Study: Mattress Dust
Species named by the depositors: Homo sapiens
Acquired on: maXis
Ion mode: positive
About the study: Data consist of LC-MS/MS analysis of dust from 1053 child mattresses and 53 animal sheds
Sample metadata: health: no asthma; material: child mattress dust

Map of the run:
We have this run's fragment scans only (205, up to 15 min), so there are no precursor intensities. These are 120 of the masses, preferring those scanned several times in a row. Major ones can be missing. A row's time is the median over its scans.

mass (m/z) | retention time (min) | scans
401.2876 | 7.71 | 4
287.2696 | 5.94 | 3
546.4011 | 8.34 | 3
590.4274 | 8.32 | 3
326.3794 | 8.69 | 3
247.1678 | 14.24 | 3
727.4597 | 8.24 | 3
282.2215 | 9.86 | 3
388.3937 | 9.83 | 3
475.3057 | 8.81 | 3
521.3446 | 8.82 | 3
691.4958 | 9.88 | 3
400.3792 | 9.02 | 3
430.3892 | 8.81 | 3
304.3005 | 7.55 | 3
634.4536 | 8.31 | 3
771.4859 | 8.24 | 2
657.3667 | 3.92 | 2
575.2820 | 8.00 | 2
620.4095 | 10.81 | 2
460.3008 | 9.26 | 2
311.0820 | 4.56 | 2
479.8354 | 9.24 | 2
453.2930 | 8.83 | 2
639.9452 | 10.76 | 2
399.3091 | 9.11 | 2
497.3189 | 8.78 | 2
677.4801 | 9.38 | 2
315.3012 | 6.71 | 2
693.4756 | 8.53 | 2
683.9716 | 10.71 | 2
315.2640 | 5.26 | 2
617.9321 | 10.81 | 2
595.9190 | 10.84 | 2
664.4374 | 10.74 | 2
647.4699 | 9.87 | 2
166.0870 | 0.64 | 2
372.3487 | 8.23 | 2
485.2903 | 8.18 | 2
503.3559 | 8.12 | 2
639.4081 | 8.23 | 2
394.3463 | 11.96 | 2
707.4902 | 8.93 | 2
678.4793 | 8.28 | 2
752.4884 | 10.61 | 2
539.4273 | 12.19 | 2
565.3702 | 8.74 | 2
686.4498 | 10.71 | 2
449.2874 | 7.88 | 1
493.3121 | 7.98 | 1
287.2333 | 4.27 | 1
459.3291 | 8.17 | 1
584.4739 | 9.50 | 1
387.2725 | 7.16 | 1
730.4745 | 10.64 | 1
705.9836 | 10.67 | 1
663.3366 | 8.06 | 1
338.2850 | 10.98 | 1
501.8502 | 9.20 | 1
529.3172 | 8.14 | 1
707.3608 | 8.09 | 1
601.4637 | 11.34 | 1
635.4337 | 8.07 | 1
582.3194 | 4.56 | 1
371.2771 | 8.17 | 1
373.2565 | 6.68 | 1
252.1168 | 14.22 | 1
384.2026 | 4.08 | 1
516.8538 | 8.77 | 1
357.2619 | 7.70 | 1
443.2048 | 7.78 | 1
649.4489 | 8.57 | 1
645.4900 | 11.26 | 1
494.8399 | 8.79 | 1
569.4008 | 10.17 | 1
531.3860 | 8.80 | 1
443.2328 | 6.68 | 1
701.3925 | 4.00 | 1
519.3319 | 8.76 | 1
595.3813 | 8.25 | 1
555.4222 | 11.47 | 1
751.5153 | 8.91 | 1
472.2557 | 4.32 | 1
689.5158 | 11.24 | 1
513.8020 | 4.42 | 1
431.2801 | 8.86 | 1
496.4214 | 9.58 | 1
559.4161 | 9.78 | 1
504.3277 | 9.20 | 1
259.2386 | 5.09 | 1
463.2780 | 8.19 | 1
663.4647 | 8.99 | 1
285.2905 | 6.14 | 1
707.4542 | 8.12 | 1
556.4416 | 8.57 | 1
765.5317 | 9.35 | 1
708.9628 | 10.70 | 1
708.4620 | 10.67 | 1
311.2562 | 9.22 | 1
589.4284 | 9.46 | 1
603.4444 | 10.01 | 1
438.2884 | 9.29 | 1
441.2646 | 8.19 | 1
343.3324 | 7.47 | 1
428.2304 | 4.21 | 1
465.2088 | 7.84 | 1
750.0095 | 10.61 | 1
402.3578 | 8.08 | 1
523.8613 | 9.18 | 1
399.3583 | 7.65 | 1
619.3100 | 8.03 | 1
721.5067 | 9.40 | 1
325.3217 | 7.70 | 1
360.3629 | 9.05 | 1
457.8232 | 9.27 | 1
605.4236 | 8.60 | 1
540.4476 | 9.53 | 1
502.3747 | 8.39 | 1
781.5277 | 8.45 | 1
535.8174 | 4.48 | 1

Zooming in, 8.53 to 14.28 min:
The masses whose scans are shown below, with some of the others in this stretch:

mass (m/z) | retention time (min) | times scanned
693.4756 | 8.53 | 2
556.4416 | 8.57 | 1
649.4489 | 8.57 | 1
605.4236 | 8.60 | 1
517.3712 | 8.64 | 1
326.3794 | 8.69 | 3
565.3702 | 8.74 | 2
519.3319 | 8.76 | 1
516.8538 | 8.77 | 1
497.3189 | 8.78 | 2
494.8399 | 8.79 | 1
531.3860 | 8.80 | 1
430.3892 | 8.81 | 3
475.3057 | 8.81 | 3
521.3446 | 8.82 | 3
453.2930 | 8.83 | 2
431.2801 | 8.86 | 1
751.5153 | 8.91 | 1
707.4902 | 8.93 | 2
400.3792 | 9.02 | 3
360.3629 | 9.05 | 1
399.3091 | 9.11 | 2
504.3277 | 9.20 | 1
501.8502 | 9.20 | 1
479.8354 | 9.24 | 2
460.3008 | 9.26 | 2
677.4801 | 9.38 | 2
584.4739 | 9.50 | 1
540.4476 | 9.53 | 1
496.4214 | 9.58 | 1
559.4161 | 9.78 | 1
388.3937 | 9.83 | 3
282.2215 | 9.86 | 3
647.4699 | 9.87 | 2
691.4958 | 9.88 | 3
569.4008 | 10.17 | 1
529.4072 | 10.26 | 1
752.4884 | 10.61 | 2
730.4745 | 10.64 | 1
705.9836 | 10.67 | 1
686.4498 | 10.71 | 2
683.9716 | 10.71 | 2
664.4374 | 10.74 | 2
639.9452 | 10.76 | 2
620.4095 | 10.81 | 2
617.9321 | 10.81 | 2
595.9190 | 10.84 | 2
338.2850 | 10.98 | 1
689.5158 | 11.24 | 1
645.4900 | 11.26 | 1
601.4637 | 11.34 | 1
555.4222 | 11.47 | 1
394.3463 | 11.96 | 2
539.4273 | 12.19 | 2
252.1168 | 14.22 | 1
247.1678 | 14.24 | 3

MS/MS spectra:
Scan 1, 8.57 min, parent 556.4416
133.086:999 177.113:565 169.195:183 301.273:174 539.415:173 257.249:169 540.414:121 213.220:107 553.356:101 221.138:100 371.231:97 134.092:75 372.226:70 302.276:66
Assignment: Tentatively Octaethylene glycol monododecyl ether, CCCCCCCCCCCCOCCOCCOCCOCCOCCOCCOCCOCCO or a related isomer (C28H58O9, [M+NH4]+).
Assigned peaks:
540.414 C27H58NO9+ loss of CH4
539.415 C28H59O9+ loss of NH3
372.226 C15H34NO9+ loss of C13H28
371.231 C16H35O9+ loss of C12H27N
301.273 C18H37O3+
257.249 C16H33O2+
221.138 C10H21O5+
213.220 C14H29O+
177.113 C8H17O4+
169.195 C12H25+

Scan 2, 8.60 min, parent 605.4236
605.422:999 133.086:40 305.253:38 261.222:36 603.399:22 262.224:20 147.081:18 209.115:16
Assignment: Likely Polidocanol, CCCCCCCCCCCCOCCOCCOCCOCCOCCOCCOCCOCCOCCO or a close isomer (C30H62O10, [M+Na]+). This scan alone may not settle the call.
Assigned peaks:
605.422 C30H62NaO10+ (precursor)
261.222 C18H29O+
147.081 C10H11O+

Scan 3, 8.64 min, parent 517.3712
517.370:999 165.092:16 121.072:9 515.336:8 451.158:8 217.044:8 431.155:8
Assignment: Best ion formula, uncertain: C26H54NaO8+. Another ion of the same compound would help confirm this.

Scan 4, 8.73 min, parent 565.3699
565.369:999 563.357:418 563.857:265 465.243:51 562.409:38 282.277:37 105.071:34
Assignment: Best ion formula, uncertain: C30H54NaO8+. This scan alone may not settle the call.

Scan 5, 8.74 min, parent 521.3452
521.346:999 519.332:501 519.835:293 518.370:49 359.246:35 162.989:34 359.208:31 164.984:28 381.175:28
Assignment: Ion C28H50NaO7+, likely [M+Na]+ of C28H50O7; structure open.

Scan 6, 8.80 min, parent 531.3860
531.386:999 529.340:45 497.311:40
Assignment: Best ion formula, uncertain: C27H56NaO8+. Another ion of the same compound would help confirm this.

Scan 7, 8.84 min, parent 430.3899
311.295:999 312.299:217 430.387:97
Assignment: Tentatively bis(2-hydroxyethyl)-methyl-(2-octadecanoyloxyethyl)azanium, CCCCCCCCCCCCCCCCCC(=O)OCC[N+](C)(CCO)CCO or a related isomer (C25H52NO4, [M]+).
Assigned peaks:
430.387 C25H52NO4+ (precursor)
311.295 C20H39O2+ loss of C5H13NO2

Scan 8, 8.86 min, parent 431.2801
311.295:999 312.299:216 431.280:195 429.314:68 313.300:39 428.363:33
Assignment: Ion formula C26H39O5+; adduct and structure open. This scan alone may not settle the call.

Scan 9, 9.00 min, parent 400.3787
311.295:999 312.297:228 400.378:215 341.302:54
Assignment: Tentatively 2-hydroxyethyl-dimethyl-(2-octadecanoyloxyethyl)azanium, CCCCCCCCCCCCCCCCCC(=O)OCC[N+](C)(C)CCO or a related isomer (C24H50NO3, [M]+).
Assigned peaks:
400.378 C24H50NO3+ (precursor)
341.302 C21H41O3+ loss of C3H9N
311.295 C20H39O2+ loss of C4H11NO

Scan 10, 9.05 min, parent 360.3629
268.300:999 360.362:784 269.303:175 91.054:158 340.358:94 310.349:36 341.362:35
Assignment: Likely Cetalkonium, CCCCCCCCCCCCCCCC[N+](C)(C)Cc1ccccc1 or a close isomer (C25H46N, [M]+).
Assigned peaks:
360.362 C25H46N+ (precursor)
268.300 C18H38N+ loss of C7H8
91.054 C7H7+

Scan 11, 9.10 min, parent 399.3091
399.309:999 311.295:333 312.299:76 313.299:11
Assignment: Tentatively 2-[2-[2-(2-tridecan-7-yloxyethoxy)ethoxy]ethoxy]ethanol, CCCCCCC(CCCCCC)OCCOCCOCCOCCO or a related isomer (C21H44O5, [M+Na]+). Another ion of the same compound would help confirm this.
Assigned peaks:
399.309 C21H44NaO5+ (precursor)
311.295 C20H39O2+

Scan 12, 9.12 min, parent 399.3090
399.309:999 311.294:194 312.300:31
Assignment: Tentatively 2-[2-[2-(2-tridecan-7-yloxyethoxy)ethoxy]ethoxy]ethanol, CCCCCCC(CCCCCC)OCCOCCOCCOCCO or a related isomer (C21H44O5, [M+Na]+). Another ion of the same compound would help confirm this.
Assigned peaks:
399.309 C21H44NaO5+ (precursor)
311.294 C20H39O2+

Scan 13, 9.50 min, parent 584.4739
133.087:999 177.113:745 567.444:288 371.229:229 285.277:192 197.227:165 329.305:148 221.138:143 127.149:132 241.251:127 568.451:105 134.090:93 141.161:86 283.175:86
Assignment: Tentatively CCCCCCCCCCCCCCOCCOCCOCCOCCOCCOCCOCCOCCO or a related isomer (C30H62O9, [M+NH4]+).
Assigned peaks:
567.444 C30H63O9+ loss of NH3
371.229 C16H35O9+
285.277 C18H37O2+
283.175 C12H27O7+
241.251 C16H33O+
221.138 C10H21O5+
197.227 C14H29+
177.113 C8H17O4+
127.149 C9H19+

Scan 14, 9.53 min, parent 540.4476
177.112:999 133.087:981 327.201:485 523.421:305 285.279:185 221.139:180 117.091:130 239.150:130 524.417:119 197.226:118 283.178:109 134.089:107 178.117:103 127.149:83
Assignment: Ion C28H62NO8+, likely [M+NH4]+ of C28H58O8; structure open. This scan alone may not settle the call.
Assigned peaks:
524.417 C27H58NO8+ loss of CH4
523.421 C28H59O8+ loss of NH3
327.201 C14H31O8+
285.279 C18H37O2+
239.150 C10H23O6+
197.226 C14H29+
127.149 C9H19+
117.091 C6H13O2+
Candidates for C28H58O8 [M+NH4]+, with the chance of each:
CCCCCCCCCCCCCCOCCOCCOCCOCCOCCOCCOCCO: 0.36
other: 0.64

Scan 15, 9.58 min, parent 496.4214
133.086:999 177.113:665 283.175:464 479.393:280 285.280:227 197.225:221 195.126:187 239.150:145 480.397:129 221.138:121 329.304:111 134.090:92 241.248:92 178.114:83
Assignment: Ion C26H58NO7+, likely [M+NH4]+ of C26H54O7; structure open. This scan alone may not settle the call.
Assigned peaks:
479.393 C26H55O7+ loss of NH3
283.175 C12H27O7+
239.150 C10H23O6+
197.225 C14H29+
Candidates for C26H54O7 [M+NH4]+, with the chance of each:
3,6,9,12,15,18-Hexaoxadotriacontan-1-ol, CCCCCCCCCCCCCCOCCOCCOCCOCCOCCOCCO: 0.35
CCCCCCCCCCCCC(C)OCCOCCOCCOCCOCCOCCO (in silico): 0.06
other: 0.59

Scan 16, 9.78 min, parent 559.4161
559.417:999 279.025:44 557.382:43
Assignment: Best ion formula, uncertain: C29H60NaO8+. This scan alone may not settle the call.

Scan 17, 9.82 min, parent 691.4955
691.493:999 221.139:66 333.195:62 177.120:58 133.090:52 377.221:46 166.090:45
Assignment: Best ion formula, uncertain: C35H72NaO11+. This scan alone may not settle the call.

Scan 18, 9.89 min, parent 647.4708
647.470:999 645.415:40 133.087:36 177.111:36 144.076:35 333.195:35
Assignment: Best ion formula, uncertain: C33H68NaO10+. This scan alone may not settle the call.
Assigned peaks:
647.470 C33H68NaO10+ (precursor)
333.195 C16H29O7+
177.111 C8H17O4+
Candidates for C33H68O10 [M+Na]+, with the chance of each:
CCCCCCCCCCCCCCCOCCOCCOCCOCCOCCOCCOCCOCCOCCO: 0.15
CCCCCCCCCCCCOCC(C)OCC(C)OCC(C)OCCOCCOCCOCCOCCOCCO: 0.06
CCCCCCCCCCCCCOCCOCCOCCOCCOCCOCCOCCOCCOCCOCC: 0.05
other: 0.74

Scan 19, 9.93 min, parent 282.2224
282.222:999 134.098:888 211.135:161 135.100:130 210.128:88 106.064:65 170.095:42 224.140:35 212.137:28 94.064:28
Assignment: Tentatively N-phenyl-4-(2,4,4-trimethylpentan-2-yl)aniline, CC(C)(C)CC(C)(C)c1ccc(Nc2ccccc2)cc1 (C20H27N, [M+H]+).
Assigned peaks:
282.222 C20H28N+ (precursor)
210.128 C15H16N+ loss of C5H12
170.095 C12H12N+ loss of C8H16
134.098 C9H12N+ loss of C11H16
106.064 C7H8N+ loss of C13H20
Candidates for C20H27N [M+H]+, with the chance of each:
N-phenyl-4-(2,4,4-trimethylpentan-2-yl)aniline, CC(C)(C)CC(C)(C)c1ccc(Nc2ccccc2)cc1: 0.58
DBDPA, CC(C)(C)c1ccc(Nc2ccc(C(C)(C)C)cc2)cc1: 0.10
4-(2-methylheptan-2-yl)-N-phenylaniline, CCCCCC(C)(C)c1ccc(Nc2ccccc2)cc1: 0.06
other: 0.26

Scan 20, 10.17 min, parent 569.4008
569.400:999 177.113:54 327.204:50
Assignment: Best ion formula, uncertain: C30H58NaO8+. Another ion of the same compound would help confirm this.
Assigned peaks:
569.400 C30H58NaO8+ (precursor)
327.204 C14H31O8+

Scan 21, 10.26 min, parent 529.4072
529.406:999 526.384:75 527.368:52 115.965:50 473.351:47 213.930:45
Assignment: Ion formula C28H58NaO7+; adduct and structure open. Another ion of the same compound would help confirm this.

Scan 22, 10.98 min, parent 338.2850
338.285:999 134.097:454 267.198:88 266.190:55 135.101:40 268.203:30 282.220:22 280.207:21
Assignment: [M+H]+ of C24H35N, probably CC(C)(C)CC(C)(C)c1ccc(Nc2ccc(C(C)(C)C)cc2)cc1. Likely class: Benzene and substituted derivatives.
Assigned peaks:
338.285 C24H36N+ (precursor)
282.220 C20H28N+ loss of C4H8
280.207 C20H26N+ loss of C4H10
266.190 C19H24N+ loss of C5H12
134.097 C9H12N+
Candidates for C24H35N [M+H]+, with the chance of each:
CC(C)(C)CC(C)(C)c1ccc(Nc2ccc(C(C)(C)C)cc2)cc1: 0.75
other: 0.25

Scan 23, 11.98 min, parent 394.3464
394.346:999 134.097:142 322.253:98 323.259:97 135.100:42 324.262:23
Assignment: [M+H]+ of C28H43N, probably DODPA, CC(C)(C)CC(C)(C)c1ccc(Nc2ccc(C(C)(C)CC(C)(C)C)cc2)cc1.
Assigned peaks:
394.346 C28H44N+ (precursor)
322.253 C23H32N+ loss of C5H12
134.097 C9H12N+
Candidates for C28H43N [M+H]+, with the chance of each:
DODPA, CC(C)(C)CC(C)(C)c1ccc(Nc2ccc(C(C)(C)CC(C)(C)C)cc2)cc1: 0.71
CCCCCC(C)(C)c1ccc(Nc2ccc(C(C)(C)CCCCC)cc2)cc1: 0.12
CCC(C)(C)C(C)(C)c1ccc(Nc2ccc(C(C)(C)C(C)(C)CC)cc2)cc1: 0.04
other: 0.13

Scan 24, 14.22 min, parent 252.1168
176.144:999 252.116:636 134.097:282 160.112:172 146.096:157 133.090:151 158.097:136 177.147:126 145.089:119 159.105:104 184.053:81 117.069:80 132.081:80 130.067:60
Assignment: Tentative formulas, best first: C12H18N3OS+, score 0.31.

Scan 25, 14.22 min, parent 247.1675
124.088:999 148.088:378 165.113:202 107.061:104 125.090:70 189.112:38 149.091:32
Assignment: Best ion formula, uncertain: C12H19N6+.
Assigned peaks:
165.113 C8H13N4+ loss of C4H6N2
148.088 C8H10N3+ loss of C4H9N3
124.088 C6H10N3+ loss of C6H9N3
107.061 C6H7N2+ loss of C6H12N4

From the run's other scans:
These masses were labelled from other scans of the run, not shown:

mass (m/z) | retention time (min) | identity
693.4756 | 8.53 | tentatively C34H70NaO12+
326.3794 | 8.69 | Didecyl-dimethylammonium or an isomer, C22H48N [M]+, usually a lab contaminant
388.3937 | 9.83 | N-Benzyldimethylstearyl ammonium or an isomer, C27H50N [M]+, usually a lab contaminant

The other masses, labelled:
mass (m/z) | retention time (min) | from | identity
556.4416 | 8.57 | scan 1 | tentatively Octaethylene glycol monododecyl ether or an isomer, C28H58O9 [M+NH4]+, usually a lab contaminant
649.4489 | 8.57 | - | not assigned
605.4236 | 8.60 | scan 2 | likely Polidocanol or an isomer, C30H62O10 [M+Na]+, usually a lab contaminant
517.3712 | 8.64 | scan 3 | tentatively C26H54NaO8+
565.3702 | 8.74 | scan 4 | tentatively C30H54NaO8+
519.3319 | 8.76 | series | likely an ethoxylated polymer, in a series with steps of C2H4O
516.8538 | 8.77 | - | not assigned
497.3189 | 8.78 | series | likely an ethoxylated polymer, in a series with steps of C2H4O
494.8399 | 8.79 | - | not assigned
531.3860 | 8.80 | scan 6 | tentatively C27H56NaO8+
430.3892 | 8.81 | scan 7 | tentatively bis(2-hydroxyethyl)-methyl-(2-octadecanoyloxyethyl)azanium or an isomer, C25H52NO4 [M]+, usually a lab contaminant
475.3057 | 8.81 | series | likely an ethoxylated polymer, in a series with steps of C2H4O
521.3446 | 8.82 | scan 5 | probably C28H50O7 [M+Na]+
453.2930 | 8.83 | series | likely an ethoxylated polymer, in a series with steps of C2H4O
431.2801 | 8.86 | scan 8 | probably C26H39O5+, in a PEG-type series, so probably a contaminant
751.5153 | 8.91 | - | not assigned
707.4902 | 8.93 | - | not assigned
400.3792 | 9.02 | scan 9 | tentatively 2-hydroxyethyl-dimethyl-(2-octadecanoyloxyethyl)azanium or an isomer, C24H50NO3 [M]+, usually a lab contaminant
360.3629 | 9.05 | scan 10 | likely Cetalkonium or an isomer, C25H46N [M]+, usually a lab contaminant
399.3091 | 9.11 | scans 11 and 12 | tentatively 2-[2-[2-(2-tridecan-7-yloxyethoxy)ethoxy]ethoxy]ethanol or an isomer, C21H44O5 [M+Na]+, usually a lab contaminant
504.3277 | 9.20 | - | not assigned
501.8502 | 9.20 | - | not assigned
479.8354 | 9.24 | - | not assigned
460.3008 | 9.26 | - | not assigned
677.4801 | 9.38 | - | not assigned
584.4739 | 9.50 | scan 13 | tentatively CCCCCCCCCCCCCCOCCOCCOCCOCCOCCOCCOCCOCCO or an isomer, C30H62O9 [M+NH4]+, usually a lab contaminant
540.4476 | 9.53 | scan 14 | probably C28H58O8 [M+NH4]+
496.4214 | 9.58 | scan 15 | probably C26H54O7 [M+NH4]+
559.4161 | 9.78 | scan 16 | tentatively C29H60NaO8+, in a PEG-type series, so probably a contaminant
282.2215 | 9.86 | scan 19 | tentatively N-phenyl-4-(2,4,4-trimethylpentan-2-yl)aniline, C20H27N [M+H]+, usually a lab contaminant
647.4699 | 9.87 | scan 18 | tentatively C33H68NaO10+, in a PEG-type series, so probably a contaminant
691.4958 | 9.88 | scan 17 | tentatively C35H72NaO11+, in a PEG-type series, so probably a contaminant
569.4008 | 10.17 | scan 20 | tentatively C30H58NaO8+
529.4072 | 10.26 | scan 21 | probably C28H58NaO7+
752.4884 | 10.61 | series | likely an ethoxylated polymer, in a series with steps of C2H4O
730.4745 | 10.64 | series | likely an ethoxylated polymer, in a series with steps of C2H4O
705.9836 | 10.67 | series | likely an ethoxylated polymer, in a series with steps of C2H4O
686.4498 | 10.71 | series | likely an ethoxylated polymer, in a series with steps of C2H4O
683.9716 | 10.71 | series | likely an ethoxylated polymer, in a series with steps of C2H4O
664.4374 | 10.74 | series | likely an ethoxylated polymer, in a series with steps of C2H4O
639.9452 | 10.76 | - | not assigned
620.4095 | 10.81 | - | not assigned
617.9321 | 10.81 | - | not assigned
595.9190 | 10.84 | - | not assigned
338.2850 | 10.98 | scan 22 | likely CC(C)(C)CC(C)(C)c1ccc(Nc2ccc(C(C)(C)C)cc2)cc1, C24H35N [M+H]+, usually a lab contaminant
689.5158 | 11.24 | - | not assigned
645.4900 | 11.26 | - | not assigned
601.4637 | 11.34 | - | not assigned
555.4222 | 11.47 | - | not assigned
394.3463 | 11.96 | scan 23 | likely DODPA, C28H43N [M+H]+, usually a lab contaminant
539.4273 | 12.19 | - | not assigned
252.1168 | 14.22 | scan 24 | not assigned
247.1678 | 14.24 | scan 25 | tentatively C12H19N6+